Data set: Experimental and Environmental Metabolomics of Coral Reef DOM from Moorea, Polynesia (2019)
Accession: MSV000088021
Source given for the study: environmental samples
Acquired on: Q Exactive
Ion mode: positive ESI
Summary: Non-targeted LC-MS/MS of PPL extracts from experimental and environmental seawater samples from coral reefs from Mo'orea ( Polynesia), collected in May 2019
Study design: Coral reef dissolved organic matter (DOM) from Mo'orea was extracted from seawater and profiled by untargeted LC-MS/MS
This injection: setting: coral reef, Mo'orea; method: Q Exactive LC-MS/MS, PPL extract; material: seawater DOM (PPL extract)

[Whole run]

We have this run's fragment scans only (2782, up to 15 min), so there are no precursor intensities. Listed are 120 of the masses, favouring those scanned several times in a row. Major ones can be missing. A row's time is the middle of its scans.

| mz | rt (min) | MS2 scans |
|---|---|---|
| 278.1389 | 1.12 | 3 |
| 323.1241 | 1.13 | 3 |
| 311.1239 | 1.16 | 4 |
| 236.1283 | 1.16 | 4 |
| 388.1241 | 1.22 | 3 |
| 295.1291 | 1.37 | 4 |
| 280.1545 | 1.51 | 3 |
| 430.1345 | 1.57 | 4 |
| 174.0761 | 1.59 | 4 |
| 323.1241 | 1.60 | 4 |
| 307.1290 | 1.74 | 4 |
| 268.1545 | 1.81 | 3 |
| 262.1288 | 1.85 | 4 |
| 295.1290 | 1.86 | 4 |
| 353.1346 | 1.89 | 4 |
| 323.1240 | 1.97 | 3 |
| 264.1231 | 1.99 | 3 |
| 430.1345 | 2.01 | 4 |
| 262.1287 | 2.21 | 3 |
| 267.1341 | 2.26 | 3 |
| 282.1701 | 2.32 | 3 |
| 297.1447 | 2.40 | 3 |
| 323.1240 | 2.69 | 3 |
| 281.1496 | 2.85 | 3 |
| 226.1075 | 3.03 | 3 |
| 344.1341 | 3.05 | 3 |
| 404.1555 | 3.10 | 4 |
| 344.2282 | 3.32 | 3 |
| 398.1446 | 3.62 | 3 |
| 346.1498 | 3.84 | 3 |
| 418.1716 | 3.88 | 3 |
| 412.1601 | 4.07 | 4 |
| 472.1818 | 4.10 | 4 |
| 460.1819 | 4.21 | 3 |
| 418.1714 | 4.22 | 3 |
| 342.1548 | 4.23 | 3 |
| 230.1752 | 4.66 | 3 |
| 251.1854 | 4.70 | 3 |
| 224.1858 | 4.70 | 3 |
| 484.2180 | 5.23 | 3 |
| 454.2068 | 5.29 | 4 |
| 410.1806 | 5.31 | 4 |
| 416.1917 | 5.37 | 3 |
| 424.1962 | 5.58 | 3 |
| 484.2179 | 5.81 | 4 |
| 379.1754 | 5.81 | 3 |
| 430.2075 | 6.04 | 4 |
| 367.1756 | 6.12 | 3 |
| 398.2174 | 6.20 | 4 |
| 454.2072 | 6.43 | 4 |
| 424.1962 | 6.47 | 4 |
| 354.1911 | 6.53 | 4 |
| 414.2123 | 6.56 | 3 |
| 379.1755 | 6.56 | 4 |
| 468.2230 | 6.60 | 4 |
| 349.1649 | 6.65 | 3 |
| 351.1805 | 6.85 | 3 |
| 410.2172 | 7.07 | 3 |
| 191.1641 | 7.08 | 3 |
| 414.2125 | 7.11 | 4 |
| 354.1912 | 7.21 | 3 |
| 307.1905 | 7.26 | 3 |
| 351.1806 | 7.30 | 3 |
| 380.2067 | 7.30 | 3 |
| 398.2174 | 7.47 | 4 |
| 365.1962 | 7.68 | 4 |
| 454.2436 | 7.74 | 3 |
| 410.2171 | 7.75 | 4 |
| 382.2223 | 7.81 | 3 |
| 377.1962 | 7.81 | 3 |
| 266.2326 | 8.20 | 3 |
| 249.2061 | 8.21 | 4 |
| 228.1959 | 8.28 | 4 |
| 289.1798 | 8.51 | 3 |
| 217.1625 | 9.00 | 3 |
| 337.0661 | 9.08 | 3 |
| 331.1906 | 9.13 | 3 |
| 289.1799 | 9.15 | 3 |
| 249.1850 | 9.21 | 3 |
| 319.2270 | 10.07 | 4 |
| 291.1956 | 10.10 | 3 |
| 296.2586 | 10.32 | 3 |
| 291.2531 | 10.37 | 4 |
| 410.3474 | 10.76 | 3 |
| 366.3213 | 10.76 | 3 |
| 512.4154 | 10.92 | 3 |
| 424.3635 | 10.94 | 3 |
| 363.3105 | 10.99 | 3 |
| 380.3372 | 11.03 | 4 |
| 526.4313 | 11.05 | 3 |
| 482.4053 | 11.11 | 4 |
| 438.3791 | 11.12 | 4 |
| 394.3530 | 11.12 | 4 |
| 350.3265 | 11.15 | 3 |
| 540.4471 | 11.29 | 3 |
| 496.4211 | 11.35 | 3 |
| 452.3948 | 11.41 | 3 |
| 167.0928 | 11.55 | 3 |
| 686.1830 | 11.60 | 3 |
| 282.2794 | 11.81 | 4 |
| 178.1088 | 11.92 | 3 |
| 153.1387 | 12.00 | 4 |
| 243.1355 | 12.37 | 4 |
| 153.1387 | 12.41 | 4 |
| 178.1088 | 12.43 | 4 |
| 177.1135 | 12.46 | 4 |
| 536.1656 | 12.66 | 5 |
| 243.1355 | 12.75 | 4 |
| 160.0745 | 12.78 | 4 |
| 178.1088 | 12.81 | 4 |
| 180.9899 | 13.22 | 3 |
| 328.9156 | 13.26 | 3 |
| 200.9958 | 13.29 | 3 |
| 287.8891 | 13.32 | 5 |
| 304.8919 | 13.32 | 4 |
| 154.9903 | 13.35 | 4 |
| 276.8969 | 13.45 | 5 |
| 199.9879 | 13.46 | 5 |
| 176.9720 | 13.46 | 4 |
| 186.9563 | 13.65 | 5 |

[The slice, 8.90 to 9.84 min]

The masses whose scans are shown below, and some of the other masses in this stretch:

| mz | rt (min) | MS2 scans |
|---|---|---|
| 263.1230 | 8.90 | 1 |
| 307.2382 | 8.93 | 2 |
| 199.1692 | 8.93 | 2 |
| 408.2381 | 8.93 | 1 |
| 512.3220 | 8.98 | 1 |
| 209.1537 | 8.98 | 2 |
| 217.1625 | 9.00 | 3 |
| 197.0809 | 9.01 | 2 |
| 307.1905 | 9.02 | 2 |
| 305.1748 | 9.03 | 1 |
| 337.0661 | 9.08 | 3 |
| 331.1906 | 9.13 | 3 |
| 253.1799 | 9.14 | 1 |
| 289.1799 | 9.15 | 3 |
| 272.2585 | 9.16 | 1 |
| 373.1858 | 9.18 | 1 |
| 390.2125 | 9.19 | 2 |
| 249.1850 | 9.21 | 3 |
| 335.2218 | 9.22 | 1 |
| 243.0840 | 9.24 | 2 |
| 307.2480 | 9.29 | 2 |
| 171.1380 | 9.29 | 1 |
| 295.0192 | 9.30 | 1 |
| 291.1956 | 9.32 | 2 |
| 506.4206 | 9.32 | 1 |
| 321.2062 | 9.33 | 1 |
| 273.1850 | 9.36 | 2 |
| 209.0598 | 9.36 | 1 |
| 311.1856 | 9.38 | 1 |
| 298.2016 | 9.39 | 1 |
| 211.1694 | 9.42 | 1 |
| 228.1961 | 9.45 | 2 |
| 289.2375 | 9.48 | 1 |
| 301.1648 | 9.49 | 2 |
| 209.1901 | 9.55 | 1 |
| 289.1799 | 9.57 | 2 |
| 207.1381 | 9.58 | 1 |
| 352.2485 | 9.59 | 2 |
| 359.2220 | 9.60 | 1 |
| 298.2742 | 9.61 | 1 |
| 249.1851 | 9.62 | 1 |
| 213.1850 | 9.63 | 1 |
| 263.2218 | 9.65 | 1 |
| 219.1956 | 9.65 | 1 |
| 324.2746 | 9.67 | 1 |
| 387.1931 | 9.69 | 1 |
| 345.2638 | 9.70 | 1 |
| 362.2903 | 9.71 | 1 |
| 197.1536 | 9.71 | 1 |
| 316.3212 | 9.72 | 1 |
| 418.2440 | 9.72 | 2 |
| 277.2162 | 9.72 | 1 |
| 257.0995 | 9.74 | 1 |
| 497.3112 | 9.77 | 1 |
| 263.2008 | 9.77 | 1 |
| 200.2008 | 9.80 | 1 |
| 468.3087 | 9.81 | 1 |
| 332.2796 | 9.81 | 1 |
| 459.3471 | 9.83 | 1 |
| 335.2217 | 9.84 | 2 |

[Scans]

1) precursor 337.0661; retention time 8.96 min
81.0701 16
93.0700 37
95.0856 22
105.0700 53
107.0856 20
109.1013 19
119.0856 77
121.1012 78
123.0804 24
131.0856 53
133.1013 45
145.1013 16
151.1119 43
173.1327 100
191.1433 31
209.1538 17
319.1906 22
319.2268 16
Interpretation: Small ions: 133.1013 C10H13+, 131.0856 C10H11+, 123.0804 C8H11O+, 121.1012 C9H13+, 119.0856 C9H11+, 109.1013 C8H13+, 107.0856 C8H11+, 105.0700 C8H9+, 95.0856 C7H11+, 93.0700 C7H9+, 81.0701 C6H9+. Tentative formulas, best first: C14H18BrN4O+, score 0.09. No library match.

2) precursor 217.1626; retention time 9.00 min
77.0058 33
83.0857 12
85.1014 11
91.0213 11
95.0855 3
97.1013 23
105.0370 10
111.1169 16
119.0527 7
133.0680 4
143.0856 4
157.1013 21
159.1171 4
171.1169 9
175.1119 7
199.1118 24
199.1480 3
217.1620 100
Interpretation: C12H25OS+; most likely C12H24OS as [M+H]+. No structure assigned. This scan alone may not settle the call.
Peaks: 77.0058 = C2H5OS+ (C10H20 lost); 83.0857 = C6H11+ (C6H14OS lost); 85.1014 = C6H13+ (C6H12OS lost); 91.0213 = C3H7OS+ (C9H18 lost); 95.0855 = C7H11+; 97.1013 = C7H13+ (C5H12OS lost); 105.0370 = C4H9OS+ (C8H16 lost); 111.1169 = C8H15+ (C4H10OS lost); 119.0527 = C5H11OS+ (C7H14 lost); 133.0680 = C6H13OS+ (C6H12 lost); 217.1620 = precursor

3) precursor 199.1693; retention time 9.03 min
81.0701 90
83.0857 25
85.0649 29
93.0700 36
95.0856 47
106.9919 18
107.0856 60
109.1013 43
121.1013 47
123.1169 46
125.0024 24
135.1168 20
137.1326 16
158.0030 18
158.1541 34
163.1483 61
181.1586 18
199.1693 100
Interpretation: C12H23O2+; most likely C12H22O2 as [M+H]+. No structure assigned.
Peaks: 81.0701 = C6H9+ (C6H14O2 lost); 83.0857 = C6H11+ (C6H12O2 lost); 85.0649 = C5H9O+ (C7H14O lost); 93.0700 = C7H9+; 95.0856 = C7H11+ (C5H12O2 lost); 107.0856 = C8H11+; 109.1013 = C8H13+ (C4H10O2 lost); 121.1013 = C9H13+; 123.1169 = C9H15+ (C3H8O2 lost); 135.1168 = C10H15+; 137.1326 = C10H17+ (C2H6O2 lost); 163.1483 = C12H19+ (2 H2O lost); 181.1586 = C12H21O+ (H2O lost); 199.1693 = precursor

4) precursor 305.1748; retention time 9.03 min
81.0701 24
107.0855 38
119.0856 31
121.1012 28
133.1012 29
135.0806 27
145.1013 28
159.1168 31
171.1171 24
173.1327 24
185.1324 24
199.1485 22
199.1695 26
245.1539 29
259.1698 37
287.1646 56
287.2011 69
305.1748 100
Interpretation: Composition C18H25O4+; not identified further.
Peaks: 81.0701 = C6H9+; 107.0855 = C8H11+ (C10H14O4 lost); 119.0856 = C9H11+ (C9H14O4 lost); 121.1012 = C9H13+ (C9H12O4 lost); 133.1012 = C10H13+ (C8H12O4 lost); 135.0806 = C9H11O+ (C9H14O3 lost); 145.1013 = C11H13+ (C7H12O4 lost); 159.1168 = C12H15+ (C6H10O4 lost); 171.1171 = C13H15+ (C5H10O4 lost); 173.1327 = C13H17+ (C5H8O4 lost); 185.1324 = C14H17+ (C4H8O4 lost); 199.1485 = C15H19+ (C3H6O4 lost); 245.1539 = C16H21O2+ (C2H4O2 lost); 259.1698 = C17H23O2+ (CH2O2 lost); 287.1646 = C18H23O3+ (H2O lost); 305.1748 = precursor

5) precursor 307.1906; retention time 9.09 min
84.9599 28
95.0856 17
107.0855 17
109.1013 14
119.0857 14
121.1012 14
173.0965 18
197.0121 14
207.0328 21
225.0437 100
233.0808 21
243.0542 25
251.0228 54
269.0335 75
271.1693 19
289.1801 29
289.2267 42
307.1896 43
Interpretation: Tentative composition C18H27O4+.

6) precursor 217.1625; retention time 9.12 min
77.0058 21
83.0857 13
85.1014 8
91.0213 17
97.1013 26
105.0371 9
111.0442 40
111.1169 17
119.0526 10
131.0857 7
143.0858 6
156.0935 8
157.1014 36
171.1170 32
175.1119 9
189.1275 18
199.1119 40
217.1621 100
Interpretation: Tentative composition C12H25OS+.

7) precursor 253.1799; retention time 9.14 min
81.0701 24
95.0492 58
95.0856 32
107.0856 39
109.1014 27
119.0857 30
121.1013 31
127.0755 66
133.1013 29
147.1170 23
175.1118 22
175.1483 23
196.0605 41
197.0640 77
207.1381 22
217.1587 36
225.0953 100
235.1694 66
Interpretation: C15H25O3+; most likely C15H24O3 as [M+H]+. No structure assigned.
Peaks: 81.0701 = C6H9+ (C9H16O3 lost); 95.0492 = C6H7O+ (C9H18O2 lost); 95.0856 = C7H11+ (C8H14O3 lost); 107.0856 = C8H11+ (C7H14O3 lost); 109.1014 = C8H13+ (C7H12O3 lost); 119.0857 = C9H11+ (C6H14O3 lost); 121.1013 = C9H13+ (C6H12O3 lost); 127.0755 = C7H11O2+ (C8H14O lost); 133.1013 = C10H13+ (C5H12O3 lost); 147.1170 = C11H15+ (C4H10O3 lost); 175.1118 = C12H15O+; 175.1483 = C13H19+ (C2H6O3 lost); 207.1381 = C13H19O2+ (C2H6O lost); 217.1587 = C15H21O+ (2 H2O lost); 235.1694 = C15H23O2+ (H2O lost)

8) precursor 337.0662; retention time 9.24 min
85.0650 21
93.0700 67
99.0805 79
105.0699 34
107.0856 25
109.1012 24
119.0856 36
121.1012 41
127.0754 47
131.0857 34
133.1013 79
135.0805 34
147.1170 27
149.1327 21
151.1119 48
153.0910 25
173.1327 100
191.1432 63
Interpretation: Small ions: 135.0805 C9H11O+, 133.1013 C10H13+, 131.0857 C10H11+, 127.0754 C7H11O2+, 121.1012 C9H13+, 119.0856 C9H11+, 109.1012 C8H13+, 107.0856 C8H11+, 105.0699 C8H9+, 99.0805 C6H11O+, 93.0700 C7H9+, 85.0650 C5H9O+. Formula: undetermined. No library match.

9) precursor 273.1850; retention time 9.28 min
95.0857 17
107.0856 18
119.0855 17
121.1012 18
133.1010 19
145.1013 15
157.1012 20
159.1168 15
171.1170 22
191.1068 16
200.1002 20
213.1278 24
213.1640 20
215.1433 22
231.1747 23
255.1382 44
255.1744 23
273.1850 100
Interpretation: Composition C18H25O2+; not identified further.
Peaks: 95.0857 = C7H11+ (C11H14O2 lost); 107.0856 = C8H11+ (C10H14O2 lost); 119.0855 = C9H11+ (C9H14O2 lost); 121.1012 = C9H13+ (C9H12O2 lost); 133.1010 = C10H13+ (C8H12O2 lost); 145.1013 = C11H13+ (C7H12O2 lost); 157.1012 = C12H13+ (C6H12O2 lost); 159.1168 = C12H15+ (C6H10O2 lost); 171.1170 = C13H15+ (C5H10O2 lost); 191.1068 = C12H15O2+ (C6H10 lost); 213.1278 = C15H17O+ (C3H8O lost); 213.1640 = C16H21+ (C2H4O2 lost); 215.1433 = C15H19O+ (C3H6O lost); 231.1747 = C16H23O+ (C2H2O lost); 255.1744 = C18H23O+ (H2O lost); 273.1850 = precursor

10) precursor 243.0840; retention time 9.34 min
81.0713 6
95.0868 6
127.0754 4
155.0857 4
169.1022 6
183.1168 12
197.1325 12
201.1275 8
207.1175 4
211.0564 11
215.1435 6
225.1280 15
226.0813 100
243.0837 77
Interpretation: C15H15OS+; most likely C15H14OS as [M+H]+. No structure assigned. This scan alone may not settle the call.
Ranked candidates for C15H14OS [M+H]+: 9,9-dimethylthioxanthene 10-oxide, CC1(C)c2ccccc2S(=O)c2ccccc21 (0.08); 2,7-dimethyl-9H-thioxanthene 10-oxide, Cc1ccc2c(c1)Cc1cc(C)ccc1S2=O (0.06); 2-ethyl-8-methyldibenzothiophene 5-oxide, CCc1ccc2c(c1)-c1cc(C)ccc1S2=O (0.03); 1,2-dimethyl-9H-thioxanthene 10-oxide, Cc1ccc2c(c1C)Cc1ccccc1S2=O (0.03); other (0.80)
Peaks: 155.0857 = C12H11+ (C3H4OS lost); 169.1022 = C13H13+ (C2H2OS lost); 183.1168 = C14H15+ (COS lost); 226.0813 = C15H14S+•; 243.0837 = precursor

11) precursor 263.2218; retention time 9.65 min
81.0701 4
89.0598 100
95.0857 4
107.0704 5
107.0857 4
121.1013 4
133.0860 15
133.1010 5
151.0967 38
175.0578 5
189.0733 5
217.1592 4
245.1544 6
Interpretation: [M+H]+ of C14H30O4; a weak lead is 2-[2-(2-octoxyethoxy)ethoxy]ethanol, CCCCCCCCOCCOCCOCCO or something close to it. Likely class: Organooxygen compounds.
Ranked candidates for C14H30O4 [M+H]+: 2-[2-(2-octoxyethoxy)ethoxy]ethanol, CCCCCCCCOCCOCCOCCO (0.14); other (0.86)
Peaks: 81.0701 = C6H9+; 95.0857 = C7H11+; 107.0704 = C4H11O3+ (C10H20O lost); 107.0857 = C8H11+; 121.1013 = C9H13+; 133.1010 = C10H13+; 151.0967 = C6H15O4+ (C8H16 lost)

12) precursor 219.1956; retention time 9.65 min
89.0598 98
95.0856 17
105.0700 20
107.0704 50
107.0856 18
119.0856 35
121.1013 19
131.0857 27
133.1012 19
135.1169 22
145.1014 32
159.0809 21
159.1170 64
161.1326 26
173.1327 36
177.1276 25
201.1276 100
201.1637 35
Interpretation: C12H27O3+; most likely C12H26O3 as [M+H]+. No structure assigned.

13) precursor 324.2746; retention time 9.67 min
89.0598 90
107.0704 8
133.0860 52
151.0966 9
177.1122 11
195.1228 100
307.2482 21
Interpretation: Likely CCCCCCCCOCCOCCOCCOCCO (C16H34O5, [M+NH4]+). Likely class: Organooxygen compounds.
Ranked candidates for C16H34O5 [M+NH4]+: CCCCCCCCOCCOCCOCCOCCO (0.72); other (0.28)
Peaks: 89.0598 = C4H9O2+ (piece *CCOCCO); 107.0704 = C4H11O3+ (piece *OCCOCCO); 133.0860 = C6H13O3+ (piece *CCOCCOCCO); 151.0966 = C6H15O4+ (piece *OCCOCCOCCO); 177.1122 = C8H17O4+ (piece *CCOCCOCCOCCO); 195.1228 = C8H19O5+ (piece *OCCOCCOCCOCCO); 307.2482 = C16H35O5+ (NH3 lost)

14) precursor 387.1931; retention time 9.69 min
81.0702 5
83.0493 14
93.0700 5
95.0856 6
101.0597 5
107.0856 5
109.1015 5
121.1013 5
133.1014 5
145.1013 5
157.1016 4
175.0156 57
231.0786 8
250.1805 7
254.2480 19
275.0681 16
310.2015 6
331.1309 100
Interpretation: C21H27N2O5+; most likely C21H26N2O5 as [M+H]+. No structure assigned.

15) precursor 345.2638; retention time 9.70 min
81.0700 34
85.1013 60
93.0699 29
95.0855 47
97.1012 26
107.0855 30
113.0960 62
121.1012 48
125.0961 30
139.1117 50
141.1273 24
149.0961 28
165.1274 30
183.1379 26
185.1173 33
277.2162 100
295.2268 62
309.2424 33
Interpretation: Tentatively the lipid FA 18:1;O3 methyl ester (C19H36O5, [M+H]+).
Peaks: 81.0700 = C6H9+; 85.1013 = C6H13+; 93.0699 = C7H9+; 95.0855 = C7H11+; 97.1012 = C7H13+; 107.0855 = C8H11+; 113.0960 = C7H13O+; 121.1012 = C9H13+; 125.0961 = C8H13O+; 139.1117 = C9H15O+; 141.1273 = C9H17O+; 149.0961 = C10H13O+; 165.1274 = C11H17O+; 183.1379 = C11H19O2+ (C8H18O3 lost); 185.1173 = C10H17O3+ (C9H20O2 lost); 277.2162 = C18H29O2+; 295.2268 = C18H31O3+; 309.2424 = C19H33O3+ (2 H2O lost)

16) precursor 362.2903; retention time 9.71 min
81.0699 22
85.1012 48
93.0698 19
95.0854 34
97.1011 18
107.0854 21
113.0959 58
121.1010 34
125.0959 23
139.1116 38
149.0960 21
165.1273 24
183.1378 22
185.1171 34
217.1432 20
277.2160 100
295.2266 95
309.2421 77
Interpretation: Elutes with scan 15, and the two masses fit one molecule, C19H36O5, as [M+H]+ there and [M+NH4]+ here. Tentatively the lipid FA 18:1;O3 methyl ester (C19H36O5, [M+NH4]+).
Peaks: 81.0699 = C6H9+; 85.1012 = C6H13+; 93.0698 = C7H9+; 95.0854 = C7H11+; 97.1011 = C7H13+; 107.0854 = C8H11+; 113.0959 = C7H13O+; 121.1010 = C9H13+; 125.0959 = C8H13O+; 139.1116 = C9H15O+; 149.0960 = C10H13O+; 165.1273 = C11H17O+; 183.1378 = C11H19O2+; 185.1171 = C10H17O3+; 217.1432 = C11H21O4+ (C8H19NO lost); 277.2160 = C18H29O2+; 295.2266 = C18H31O3+; 309.2421 = C19H33O3+ (2 H2O + NH3 lost)

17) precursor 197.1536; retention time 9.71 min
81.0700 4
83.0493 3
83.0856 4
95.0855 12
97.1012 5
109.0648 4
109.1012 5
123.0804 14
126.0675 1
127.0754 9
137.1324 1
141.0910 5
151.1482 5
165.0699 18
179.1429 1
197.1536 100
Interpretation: C12H21O2+; most likely C12H20O2 as [M+H]+. No structure assigned.
Ranked candidates for C12H20O2 [M+H]+: 3,4,5-Trimethyl-5-pentyl-5H-furan-2-one, CCCCCC1(C)OC(=O)C(C)=C1C (0.09); 2-hexyl-2,5-dimethylfuran-3-one, CCCCCCC1(C)OC(C)=CC1=O (0.04); 4-hexyl-5,5-dimethylfuran-2-one, CCCCCCC1=CC(=O)OC1(C)C (0.03); other (0.84)
Peaks: 81.0700 = C6H9+ (C6H12O2 lost); 83.0493 = C5H7O+ (C7H14O lost); 83.0856 = C6H11+ (C6H10O2 lost); 95.0855 = C7H11+ (C5H10O2 lost); 97.1012 = C7H13+ (C5H8O2 lost); 109.0648 = C7H9O+ (C5H12O lost); 109.1012 = C8H13+ (C4H8O2 lost); 123.0804 = C8H11O+ (C4H10O lost); 127.0754 = C7H11O2+ (C5H10 lost); 137.1324 = C10H17+ (C2H4O2 lost); 141.0910 = C8H13O2+ (C4H8 lost); 151.1482 = C11H19+ (CH2O2 lost); 179.1429 = C12H19O+ (H2O lost); 197.1536 = precursor

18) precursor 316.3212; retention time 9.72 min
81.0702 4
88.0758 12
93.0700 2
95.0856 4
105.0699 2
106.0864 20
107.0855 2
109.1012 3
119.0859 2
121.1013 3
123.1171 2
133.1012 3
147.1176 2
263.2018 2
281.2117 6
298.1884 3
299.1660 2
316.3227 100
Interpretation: Tentative composition C19H42NO2+. This scan alone may not settle the call.
Ranked candidates: 2-[2-hydroxyethyl(pentadecyl)amino]ethanol, CCCCCCCCCCCCCCCN(CCO)CCO as [M+H]+ (0.09); FA 19:0, CCCCCCCCCCCCCCCCCCC(=O)O as [M+NH4]+ (0.07); other (0.84)
Peaks: 81.0702 = C6H9+; 88.0758 = C4H10NO+; 93.0700 = C7H9+; 95.0856 = C7H11+; 106.0864 = C4H12NO2+; 107.0855 = C8H11+; 109.1012 = C8H13+; 121.1013 = C9H13+; 123.1171 = C9H15+; 316.3227 = precursor

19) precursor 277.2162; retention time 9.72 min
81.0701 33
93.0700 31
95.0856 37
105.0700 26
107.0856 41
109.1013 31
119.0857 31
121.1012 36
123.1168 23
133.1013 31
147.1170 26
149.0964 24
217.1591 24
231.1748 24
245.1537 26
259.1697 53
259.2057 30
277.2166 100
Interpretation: Composition C18H29O2+; not identified further. Likely class: Prenol lipids.
Peaks: 81.0701 = C6H9+ (C12H20O2 lost); 93.0700 = C7H9+ (C11H20O2 lost); 95.0856 = C7H11+ (C11H18O2 lost); 105.0700 = C8H9+ (C10H20O2 lost); 107.0856 = C8H11+ (C10H18O2 lost); 109.1013 = C8H13+ (C10H16O2 lost); 119.0857 = C9H11+ (C9H18O2 lost); 121.1012 = C9H13+ (C9H16O2 lost); 123.1168 = C9H15+ (C9H14O2 lost); 133.1013 = C10H13+ (C8H16O2 lost); 147.1170 = C11H15+ (C7H14O2 lost); 149.0964 = C10H13O+ (C8H16O lost); 217.1591 = C15H21O+ (C3H8O lost); 231.1748 = C16H23O+ (C2H6O lost); 259.2057 = C18H27O+ (H2O lost); 277.2166 = precursor

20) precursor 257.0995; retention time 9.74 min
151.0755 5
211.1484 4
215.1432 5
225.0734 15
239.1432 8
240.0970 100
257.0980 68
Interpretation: Mass differences fit CH4O to 225.0734. Tentative formulas, best first: C16H17OS+, score 0.48. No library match.

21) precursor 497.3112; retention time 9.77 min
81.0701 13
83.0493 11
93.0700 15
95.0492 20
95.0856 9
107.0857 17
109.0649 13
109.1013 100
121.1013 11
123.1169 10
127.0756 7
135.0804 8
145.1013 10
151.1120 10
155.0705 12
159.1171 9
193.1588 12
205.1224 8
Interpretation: C27H45O8+; most likely C27H44O8 as [M+H]+. No structure assigned.
Peaks: 81.0701 = C6H9+; 83.0493 = C5H7O+; 93.0700 = C7H9+; 95.0492 = C6H7O+; 95.0856 = C7H11+; 107.0857 = C8H11+; 109.0649 = C7H9O+; 109.1013 = C8H13+; 121.1013 = C9H13+; 123.1169 = C9H15+; 127.0756 = C7H11O2+; 135.0804 = C9H11O+; 145.1013 = C11H13+; 151.1120 = C10H15O+; 155.0705 = C8H11O3+; 159.1171 = C12H15+; 193.1588 = C13H21O+; 205.1224 = C13H17O2+

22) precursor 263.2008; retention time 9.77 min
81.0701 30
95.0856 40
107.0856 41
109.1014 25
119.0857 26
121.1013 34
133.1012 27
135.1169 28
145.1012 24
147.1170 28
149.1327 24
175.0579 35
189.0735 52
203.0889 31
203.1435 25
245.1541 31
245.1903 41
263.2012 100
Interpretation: Composition C17H27O2+; not identified further.
Peaks: 81.0701 = C6H9+ (C11H18O2 lost); 95.0856 = C7H11+ (C10H16O2 lost); 107.0856 = C8H11+ (C9H16O2 lost); 109.1014 = C8H13+ (C9H14O2 lost); 119.0857 = C9H11+ (C8H16O2 lost); 121.1013 = C9H13+ (C8H14O2 lost); 133.1012 = C10H13+ (C7H14O2 lost); 135.1169 = C10H15+ (C7H12O2 lost); 145.1012 = C11H13+ (C6H14O2 lost); 147.1170 = C11H15+ (C6H12O2 lost); 149.1327 = C11H17+ (C6H10O2 lost); 203.1435 = C14H19O+ (C3H8O lost); 245.1903 = C17H25O+ (H2O lost); 263.2012 = precursor

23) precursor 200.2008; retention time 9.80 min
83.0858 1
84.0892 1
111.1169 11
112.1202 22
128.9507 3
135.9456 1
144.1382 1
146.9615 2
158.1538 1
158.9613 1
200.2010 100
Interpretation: Tentative composition C12H26NO+.

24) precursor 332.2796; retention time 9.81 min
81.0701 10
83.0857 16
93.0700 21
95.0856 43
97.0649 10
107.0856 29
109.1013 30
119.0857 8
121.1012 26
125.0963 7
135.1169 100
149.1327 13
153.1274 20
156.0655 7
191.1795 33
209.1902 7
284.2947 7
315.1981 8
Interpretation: C18H38NO4+; most likely C18H34O4 as [M+NH4]+. No structure assigned.
Ranked candidates for C18H34O4 [M+NH4]+: CC(C)CC(C)(C#CC(C)(CC(C)C)OCCO)OCCO (0.29); other (0.71)
Peaks: 81.0701 = C6H9+; 83.0857 = C6H11+; 93.0700 = C7H9+; 95.0856 = C7H11+; 97.0649 = C6H9O+; 107.0856 = C8H11+; 109.1013 = C8H13+; 119.0857 = C9H11+; 121.1012 = C9H13+; 125.0963 = C8H13O+; 135.1169 = C10H15+; 149.1327 = C11H17+; 153.1274 = C10H17O+

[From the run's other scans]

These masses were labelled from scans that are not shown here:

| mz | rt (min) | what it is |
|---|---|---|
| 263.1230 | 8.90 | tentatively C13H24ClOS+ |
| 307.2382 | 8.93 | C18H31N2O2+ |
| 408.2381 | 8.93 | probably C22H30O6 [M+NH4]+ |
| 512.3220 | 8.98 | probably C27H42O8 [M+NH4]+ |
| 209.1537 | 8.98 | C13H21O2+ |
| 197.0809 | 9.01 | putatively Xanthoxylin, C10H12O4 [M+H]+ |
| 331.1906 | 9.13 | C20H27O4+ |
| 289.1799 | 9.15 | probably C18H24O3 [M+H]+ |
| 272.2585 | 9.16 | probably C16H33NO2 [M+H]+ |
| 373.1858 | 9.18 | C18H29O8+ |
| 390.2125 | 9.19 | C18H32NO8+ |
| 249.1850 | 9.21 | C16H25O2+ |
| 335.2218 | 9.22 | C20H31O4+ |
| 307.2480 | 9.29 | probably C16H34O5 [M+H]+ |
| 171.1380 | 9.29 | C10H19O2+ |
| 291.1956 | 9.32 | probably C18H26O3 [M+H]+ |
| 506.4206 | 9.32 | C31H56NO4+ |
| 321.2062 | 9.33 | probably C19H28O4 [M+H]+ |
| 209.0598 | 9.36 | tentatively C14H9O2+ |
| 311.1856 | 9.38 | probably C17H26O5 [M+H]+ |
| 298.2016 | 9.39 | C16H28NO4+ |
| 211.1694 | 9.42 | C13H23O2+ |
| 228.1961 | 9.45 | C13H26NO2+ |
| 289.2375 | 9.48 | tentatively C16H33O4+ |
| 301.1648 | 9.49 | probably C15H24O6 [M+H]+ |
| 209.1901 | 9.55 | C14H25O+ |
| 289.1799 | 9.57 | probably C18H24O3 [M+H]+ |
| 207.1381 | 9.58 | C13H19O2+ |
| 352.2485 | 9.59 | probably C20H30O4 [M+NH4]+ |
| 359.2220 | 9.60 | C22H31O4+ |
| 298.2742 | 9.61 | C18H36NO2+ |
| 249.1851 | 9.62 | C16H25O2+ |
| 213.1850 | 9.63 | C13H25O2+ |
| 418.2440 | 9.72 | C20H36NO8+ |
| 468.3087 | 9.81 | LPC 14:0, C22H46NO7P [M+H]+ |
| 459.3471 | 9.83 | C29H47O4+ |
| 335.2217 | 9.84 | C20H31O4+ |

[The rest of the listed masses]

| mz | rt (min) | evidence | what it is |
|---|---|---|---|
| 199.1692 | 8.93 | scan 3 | probably C12H22O2 [M+H]+ |
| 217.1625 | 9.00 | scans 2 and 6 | probably C12H24OS [M+H]+ |
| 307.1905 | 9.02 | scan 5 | tentatively C18H27O4+ |
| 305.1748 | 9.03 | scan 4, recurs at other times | C18H25O4+ (perhaps background, or a peak's tail) |
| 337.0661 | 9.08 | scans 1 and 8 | unlabelled |
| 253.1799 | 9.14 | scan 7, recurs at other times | probably C15H24O3 [M+H]+ (perhaps background, or a peak's tail) |
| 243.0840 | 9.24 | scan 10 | probably C15H14OS [M+H]+ |
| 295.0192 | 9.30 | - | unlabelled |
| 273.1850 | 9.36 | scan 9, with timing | probably [M+H-H2O]+ of the molecule that gives 291.1956 (C18H26O3) |
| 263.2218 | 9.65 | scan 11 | tentatively 2-[2-(2-octoxyethoxy)ethoxy]ethanol or an isomer, C14H30O4 [M+H]+, usually a lab contaminant |
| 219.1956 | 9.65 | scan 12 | probably C12H26O3 [M+H]+ |
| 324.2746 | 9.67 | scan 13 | likely CCCCCCCCOCCOCCOCCOCCO, C16H34O5 [M+NH4]+, usually a lab contaminant |
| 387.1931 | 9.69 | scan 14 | probably C21H26N2O5 [M+H]+ |
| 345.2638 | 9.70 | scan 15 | tentatively FA 18:1;O3 methyl ester, C19H36O5 [M+H]+ |
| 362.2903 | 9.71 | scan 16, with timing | probably [M+NH4]+ of the molecule that gives 345.2638 (tentatively FA 18:1;O3 methyl ester) |
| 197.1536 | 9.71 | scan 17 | probably C12H20O2 [M+H]+ |
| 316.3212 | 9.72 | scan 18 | tentatively C19H42NO2+ |
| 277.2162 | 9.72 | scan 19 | C18H29O2+ |
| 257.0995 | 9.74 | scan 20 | unlabelled |
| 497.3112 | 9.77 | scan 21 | probably C27H44O8 [M+H]+ |
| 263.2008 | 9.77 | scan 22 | C17H27O2+ |
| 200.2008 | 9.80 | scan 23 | tentatively C12H26NO+ |
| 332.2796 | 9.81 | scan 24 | probably C18H34O4 [M+NH4]+ |

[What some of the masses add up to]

- At 9.32 min, 2 masses probably come from one molecule, C18H26O3: 291.1956 [M+H]+ and 273.1850 [M+H-H2O]+.
- At 9.70 min, 2 masses probably come from one molecule, tentatively FA 18:1;O3 methyl ester (C19H36O5): 345.2638 [M+H]+ and 362.2903 [M+NH4]+.